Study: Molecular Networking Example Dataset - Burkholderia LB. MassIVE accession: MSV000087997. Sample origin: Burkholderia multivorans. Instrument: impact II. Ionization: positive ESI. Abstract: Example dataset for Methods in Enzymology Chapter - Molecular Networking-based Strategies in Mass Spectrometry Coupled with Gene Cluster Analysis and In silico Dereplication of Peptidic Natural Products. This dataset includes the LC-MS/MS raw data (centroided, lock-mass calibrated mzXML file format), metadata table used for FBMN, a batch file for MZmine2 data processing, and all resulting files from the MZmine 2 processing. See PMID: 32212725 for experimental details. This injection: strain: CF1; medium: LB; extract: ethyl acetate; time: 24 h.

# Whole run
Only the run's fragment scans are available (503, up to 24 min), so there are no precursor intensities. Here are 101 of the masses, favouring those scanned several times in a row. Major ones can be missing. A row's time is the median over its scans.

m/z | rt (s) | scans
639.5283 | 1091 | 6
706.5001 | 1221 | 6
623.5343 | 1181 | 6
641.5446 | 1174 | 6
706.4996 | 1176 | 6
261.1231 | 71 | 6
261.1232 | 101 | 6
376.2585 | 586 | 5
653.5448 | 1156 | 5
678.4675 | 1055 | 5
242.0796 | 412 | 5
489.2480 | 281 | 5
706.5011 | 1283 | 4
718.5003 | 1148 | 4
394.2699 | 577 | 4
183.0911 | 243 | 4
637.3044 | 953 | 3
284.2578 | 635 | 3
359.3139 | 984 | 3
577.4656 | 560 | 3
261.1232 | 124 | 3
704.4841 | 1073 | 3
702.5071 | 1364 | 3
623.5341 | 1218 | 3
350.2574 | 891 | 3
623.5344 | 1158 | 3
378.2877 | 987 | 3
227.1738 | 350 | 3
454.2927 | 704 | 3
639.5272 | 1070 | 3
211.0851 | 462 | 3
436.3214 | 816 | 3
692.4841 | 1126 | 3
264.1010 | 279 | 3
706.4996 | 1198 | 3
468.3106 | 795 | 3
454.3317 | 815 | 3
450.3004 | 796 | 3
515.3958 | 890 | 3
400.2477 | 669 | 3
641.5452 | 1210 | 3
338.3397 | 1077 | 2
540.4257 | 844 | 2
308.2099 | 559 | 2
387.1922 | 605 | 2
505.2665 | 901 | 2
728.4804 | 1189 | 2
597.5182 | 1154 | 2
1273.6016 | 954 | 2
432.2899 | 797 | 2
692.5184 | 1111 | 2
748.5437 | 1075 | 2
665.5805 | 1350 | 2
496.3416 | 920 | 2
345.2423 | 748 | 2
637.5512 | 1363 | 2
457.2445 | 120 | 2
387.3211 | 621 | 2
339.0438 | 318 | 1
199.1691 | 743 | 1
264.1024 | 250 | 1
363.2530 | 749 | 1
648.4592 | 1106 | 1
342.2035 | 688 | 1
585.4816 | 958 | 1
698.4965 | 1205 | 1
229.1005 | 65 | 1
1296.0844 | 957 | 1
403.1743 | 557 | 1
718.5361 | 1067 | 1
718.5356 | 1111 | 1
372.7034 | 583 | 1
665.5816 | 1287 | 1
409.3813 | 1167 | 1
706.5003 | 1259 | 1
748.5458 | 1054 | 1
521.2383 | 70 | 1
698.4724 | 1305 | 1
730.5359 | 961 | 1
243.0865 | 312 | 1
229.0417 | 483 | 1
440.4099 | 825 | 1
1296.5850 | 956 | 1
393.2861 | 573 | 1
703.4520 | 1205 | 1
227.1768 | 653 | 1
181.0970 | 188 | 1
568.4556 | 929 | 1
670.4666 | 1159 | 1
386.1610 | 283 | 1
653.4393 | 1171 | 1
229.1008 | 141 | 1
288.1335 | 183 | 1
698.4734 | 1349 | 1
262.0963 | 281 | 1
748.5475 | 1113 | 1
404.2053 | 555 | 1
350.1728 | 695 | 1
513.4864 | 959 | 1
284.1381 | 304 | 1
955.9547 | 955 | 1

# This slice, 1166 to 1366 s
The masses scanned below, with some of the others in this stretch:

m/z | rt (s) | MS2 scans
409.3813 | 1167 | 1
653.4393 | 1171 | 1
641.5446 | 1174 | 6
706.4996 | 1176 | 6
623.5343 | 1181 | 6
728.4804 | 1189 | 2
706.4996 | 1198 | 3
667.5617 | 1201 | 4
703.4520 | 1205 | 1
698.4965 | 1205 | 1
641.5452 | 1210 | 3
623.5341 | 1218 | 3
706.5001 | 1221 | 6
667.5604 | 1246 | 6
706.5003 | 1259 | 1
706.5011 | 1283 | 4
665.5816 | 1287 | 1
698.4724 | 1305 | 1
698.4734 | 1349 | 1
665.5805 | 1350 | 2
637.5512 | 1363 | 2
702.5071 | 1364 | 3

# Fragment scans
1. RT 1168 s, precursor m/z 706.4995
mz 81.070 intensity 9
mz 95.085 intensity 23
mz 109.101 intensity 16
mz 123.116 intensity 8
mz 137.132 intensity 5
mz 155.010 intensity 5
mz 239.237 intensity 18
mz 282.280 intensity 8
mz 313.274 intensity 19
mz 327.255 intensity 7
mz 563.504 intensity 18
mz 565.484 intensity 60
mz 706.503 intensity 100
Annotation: Likely formula C37H72NO9P ([M+H]+, ion C37H73NO9P+). Confidence 0.94. Likely class: Glycerophospholipids.
Assigned peaks: 81.070 C6H9+; 95.085 C7H11+; 109.101 C8H13+; 123.116 C9H15+; 137.132 C10H17+; 155.010 C3H8O5P+; 239.237 C16H31O+; 282.280 C18H36NO+; 313.274 C19H37O3+; 563.504 C36H67O4+; 565.484 C35H65O5+; 706.503 precursor

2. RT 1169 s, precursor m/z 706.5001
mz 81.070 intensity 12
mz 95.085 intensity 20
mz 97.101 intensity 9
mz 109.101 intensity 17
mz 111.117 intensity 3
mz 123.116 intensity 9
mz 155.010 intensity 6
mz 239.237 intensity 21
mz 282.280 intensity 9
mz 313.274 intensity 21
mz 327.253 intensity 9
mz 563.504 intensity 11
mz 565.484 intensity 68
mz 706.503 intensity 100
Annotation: Likely formula C37H72NO9P ([M+H]+, ion C37H73NO9P+). Confidence 0.94. Likely class: Glycerophospholipids.
Assigned peaks: 81.070 C6H9+; 95.085 C7H11+; 97.101 C7H13+; 109.101 C8H13+; 111.117 C8H15+; 123.116 C9H15+; 155.010 C3H8O5P+; 239.237 C16H31O+; 282.280 C18H36NO+; 313.274 C19H37O3+; 327.253 C19H35O4+; 563.504 C36H67O4+; 565.484 C35H65O5+; 706.503 precursor

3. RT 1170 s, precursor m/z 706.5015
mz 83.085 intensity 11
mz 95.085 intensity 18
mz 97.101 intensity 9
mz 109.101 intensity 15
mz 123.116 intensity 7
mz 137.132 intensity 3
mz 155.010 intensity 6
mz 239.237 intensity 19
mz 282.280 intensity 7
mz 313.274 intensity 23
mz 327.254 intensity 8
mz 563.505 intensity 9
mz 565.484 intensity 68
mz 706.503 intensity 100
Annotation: Tentatively CCCCCCCCCCCCCCCC(=O)NCCOP(=O)(O)OCC(COC(=O)CCCCC)OC(=O)CCCCCCCCC or a related isomer (C37H72NO9P, [M+H]+). Confidence 0.52. Likely class: Glycerophospholipids.
Assigned peaks: 83.085 C6H11+; 95.085 C7H11+; 97.101 C7H13+; 109.101 C8H13+; 123.116 C9H15+; 137.132 C10H17+; 155.010 C3H8O5P+; 239.237 C16H31O+; 282.280 C18H36NO+; 313.274 C19H37O3+; 327.254 C19H35O4+; 563.505 C36H67O4+; 565.484 C35H65O5+; 706.503 precursor

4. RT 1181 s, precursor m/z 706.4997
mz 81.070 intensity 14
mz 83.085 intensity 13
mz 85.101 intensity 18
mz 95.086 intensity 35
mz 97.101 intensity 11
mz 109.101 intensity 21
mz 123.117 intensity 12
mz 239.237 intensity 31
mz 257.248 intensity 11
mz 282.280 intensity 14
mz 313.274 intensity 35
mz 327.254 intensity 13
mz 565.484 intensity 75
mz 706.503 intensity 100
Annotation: Tentatively CCCCCCCCCCCCCCCC(=O)NCCOP(=O)(O)OCC(COC(=O)CCCCC)OC(=O)CCCCCCCCC or a related isomer (C37H72NO9P, [M+H]+). Confidence 0.52. Likely class: Glycerophospholipids.
Assigned peaks: 81.070 C6H9+; 83.085 C6H11+; 85.101 C6H13+; 95.086 C7H11+; 97.101 C7H13+; 109.101 C8H13+; 123.117 C9H15+; 239.237 C16H31O+; 257.248 C16H33O2+; 282.280 C18H36NO+; 313.274 C19H37O3+; 327.254 C19H35O4+; 565.484 C35H65O5+; 706.503 precursor

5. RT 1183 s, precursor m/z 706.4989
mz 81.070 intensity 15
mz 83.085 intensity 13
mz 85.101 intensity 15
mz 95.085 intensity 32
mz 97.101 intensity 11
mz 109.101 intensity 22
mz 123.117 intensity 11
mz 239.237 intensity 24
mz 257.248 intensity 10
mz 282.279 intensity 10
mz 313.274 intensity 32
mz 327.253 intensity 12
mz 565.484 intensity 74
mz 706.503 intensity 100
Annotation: Tentatively CCCCCCCCCCCCCCCC(=O)NCCOP(=O)(O)OCC(COC(=O)CCCCC)OC(=O)CCCCCCCCC or a related isomer (C37H72NO9P, [M+H]+). Confidence 0.52. Likely class: Glycerophospholipids.
Assigned peaks: 81.070 C6H9+; 83.085 C6H11+; 85.101 C6H13+; 95.085 C7H11+; 97.101 C7H13+; 109.101 C8H13+; 123.117 C9H15+; 239.237 C16H31O+; 257.248 C16H33O2+; 282.279 C18H36NO+; 313.274 C19H37O3+; 327.253 C19H35O4+; 565.484 C35H65O5+; 706.503 precursor

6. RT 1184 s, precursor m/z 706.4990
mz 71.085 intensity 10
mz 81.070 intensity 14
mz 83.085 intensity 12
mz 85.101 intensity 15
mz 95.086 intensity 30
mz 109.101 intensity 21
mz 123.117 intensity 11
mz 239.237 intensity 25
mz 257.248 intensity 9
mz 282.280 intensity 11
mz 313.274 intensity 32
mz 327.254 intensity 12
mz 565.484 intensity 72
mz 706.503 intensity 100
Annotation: Tentatively CCCCCCCCCCCCCCCC(=O)NCCOP(=O)(O)OCC(COC(=O)CCCCC)OC(=O)CCCCCCCCC or a related isomer (C37H72NO9P, [M+H]+). Confidence 0.52. Likely class: Glycerophospholipids.
Assigned peaks: 71.085 C5H11+; 81.070 C6H9+; 83.085 C6H11+; 85.101 C6H13+; 95.086 C7H11+; 109.101 C8H13+; 123.117 C9H15+; 239.237 C16H31O+; 257.248 C16H33O2+; 282.280 C18H36NO+; 313.274 C19H37O3+; 327.254 C19H35O4+; 565.484 C35H65O5+; 706.503 precursor

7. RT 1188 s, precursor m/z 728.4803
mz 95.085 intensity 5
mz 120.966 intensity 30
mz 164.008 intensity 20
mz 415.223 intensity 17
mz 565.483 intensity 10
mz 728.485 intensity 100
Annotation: Ion formula probably C37H72NNaO9P+. Confidence 0.87. Likely class: Glycerophospholipids.
Assigned peaks: 95.085 C7H11+; 164.008 C2H8NNaO4P+; 728.485 precursor

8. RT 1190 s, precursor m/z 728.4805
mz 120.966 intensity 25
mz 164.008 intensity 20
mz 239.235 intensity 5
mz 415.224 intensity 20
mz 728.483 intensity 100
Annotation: Ion formula probably C37H72NNaO9P+. Confidence 0.90. Likely class: Glycerophospholipids.
Assigned peaks: 164.008 C2H8NNaO4P+; 239.235 C16H31O+; 728.483 precursor

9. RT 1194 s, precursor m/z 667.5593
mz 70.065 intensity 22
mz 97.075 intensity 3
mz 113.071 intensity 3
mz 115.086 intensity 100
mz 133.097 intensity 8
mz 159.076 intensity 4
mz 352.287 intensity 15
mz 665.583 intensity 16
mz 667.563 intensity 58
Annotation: Ion formula probably C39H75N2O6+. Confidence 0.67. Likely class: Carboxylic acids and derivatives.
Assigned peaks: 70.065 C4H8N+; 115.086 C5H11N2O+; 133.097 C5H13N2O2+; 159.076 C6H11N2O3+; 667.563 precursor

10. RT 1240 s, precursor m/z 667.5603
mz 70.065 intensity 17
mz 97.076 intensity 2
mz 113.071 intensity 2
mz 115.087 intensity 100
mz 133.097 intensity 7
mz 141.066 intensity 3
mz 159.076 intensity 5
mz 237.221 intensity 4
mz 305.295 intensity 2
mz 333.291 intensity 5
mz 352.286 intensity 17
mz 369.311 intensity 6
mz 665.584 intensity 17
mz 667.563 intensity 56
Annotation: Ion formula probably C39H75N2O6+. Confidence 0.67. Likely class: Carboxylic acids and derivatives.
Assigned peaks: 70.065 C4H8N+; 115.087 C5H11N2O+; 133.097 C5H13N2O2+; 159.076 C6H11N2O3+; 333.291 C21H37N2O+; 352.286 C21H38NO3+; 369.311 C21H41N2O3+; 667.563 precursor

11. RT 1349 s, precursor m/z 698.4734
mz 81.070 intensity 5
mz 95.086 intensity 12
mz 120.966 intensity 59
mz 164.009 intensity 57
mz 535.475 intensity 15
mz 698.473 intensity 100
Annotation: The ion is C36H70NNaO8P+. Confidence 0.99. Likely class: Glycerophospholipids.
Assigned peaks: 81.070 C6H9+; 95.086 C7H11+; 535.475 C34H63O4+; 698.473 precursor

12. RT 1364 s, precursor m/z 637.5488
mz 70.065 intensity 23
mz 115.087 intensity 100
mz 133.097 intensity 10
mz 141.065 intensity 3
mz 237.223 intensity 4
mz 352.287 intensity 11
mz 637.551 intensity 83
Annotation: Likely formula C38H72N2O5 ([M+H]+, ion C38H73N2O5+). Confidence 0.96. Likely class: Carboxylic acids and derivatives.
Ranked candidates for C38H72N2O5 [M+H]+: CCCCCCCCC=CCCCCCCCC(=O)OC(CCCCCCC)CCCCCCC(=O)NC(CCCN)C(=O)O (0.12); CCCCCCC=CCCCCCCCC(=O)OC(CCCCCCCC)CCCCCCCC(=O)NC(CCCN)C(=O)O (0.04); CCCCCCCCC=CCCCCCCCC(=O)OC(CCCCCCCCCCCC)CC(=O)NC(CCCN)C(=O)O (in silico) (0.04); CCCCCCCCC=CCCCCCCCCCC(=O)OC(CCCCCC)CCCCCC(=O)NC(CCCN)C(=O)O (0.03); other (0.77)
Assigned peaks: 70.065 C4H8N+; 115.087 C5H11N2O+; 133.097 C5H13N2O2+; 237.223 C16H29O+; 352.287 C21H38NO3+; 637.551 precursor

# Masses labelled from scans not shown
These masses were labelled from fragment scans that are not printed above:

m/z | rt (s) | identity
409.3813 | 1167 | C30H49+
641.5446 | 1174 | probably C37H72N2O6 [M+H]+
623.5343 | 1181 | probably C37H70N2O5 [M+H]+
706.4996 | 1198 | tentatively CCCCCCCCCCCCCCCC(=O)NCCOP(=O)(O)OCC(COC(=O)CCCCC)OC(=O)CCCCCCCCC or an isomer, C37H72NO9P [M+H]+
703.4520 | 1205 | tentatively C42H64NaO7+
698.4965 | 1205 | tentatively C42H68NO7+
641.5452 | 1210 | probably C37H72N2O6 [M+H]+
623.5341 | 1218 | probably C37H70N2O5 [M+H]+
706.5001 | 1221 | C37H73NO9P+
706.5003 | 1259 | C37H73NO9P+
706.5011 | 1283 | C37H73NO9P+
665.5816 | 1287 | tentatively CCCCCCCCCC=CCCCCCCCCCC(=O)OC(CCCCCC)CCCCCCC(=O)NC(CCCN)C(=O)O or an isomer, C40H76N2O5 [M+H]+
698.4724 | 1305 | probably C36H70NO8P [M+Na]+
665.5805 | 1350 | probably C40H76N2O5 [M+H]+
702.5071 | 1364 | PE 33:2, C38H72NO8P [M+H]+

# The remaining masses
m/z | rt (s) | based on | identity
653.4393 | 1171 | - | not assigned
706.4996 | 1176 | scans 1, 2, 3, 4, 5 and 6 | tentatively CCCCCCCCCCCCCCCC(=O)NCCOP(=O)(O)OCC(COC(=O)CCCCC)OC(=O)CCCCCCCCC or an isomer, C37H72NO9P [M+H]+
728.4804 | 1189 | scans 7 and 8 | tentatively C37H72NNaO9P+
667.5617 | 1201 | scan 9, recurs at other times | tentatively C39H75N2O6+ (perhaps background, or a peak's tail)
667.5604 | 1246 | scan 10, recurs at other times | tentatively C39H75N2O6+ (perhaps background, or a peak's tail)
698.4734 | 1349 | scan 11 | C36H70NNaO8P+
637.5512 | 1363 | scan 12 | probably C38H72N2O5 [M+H]+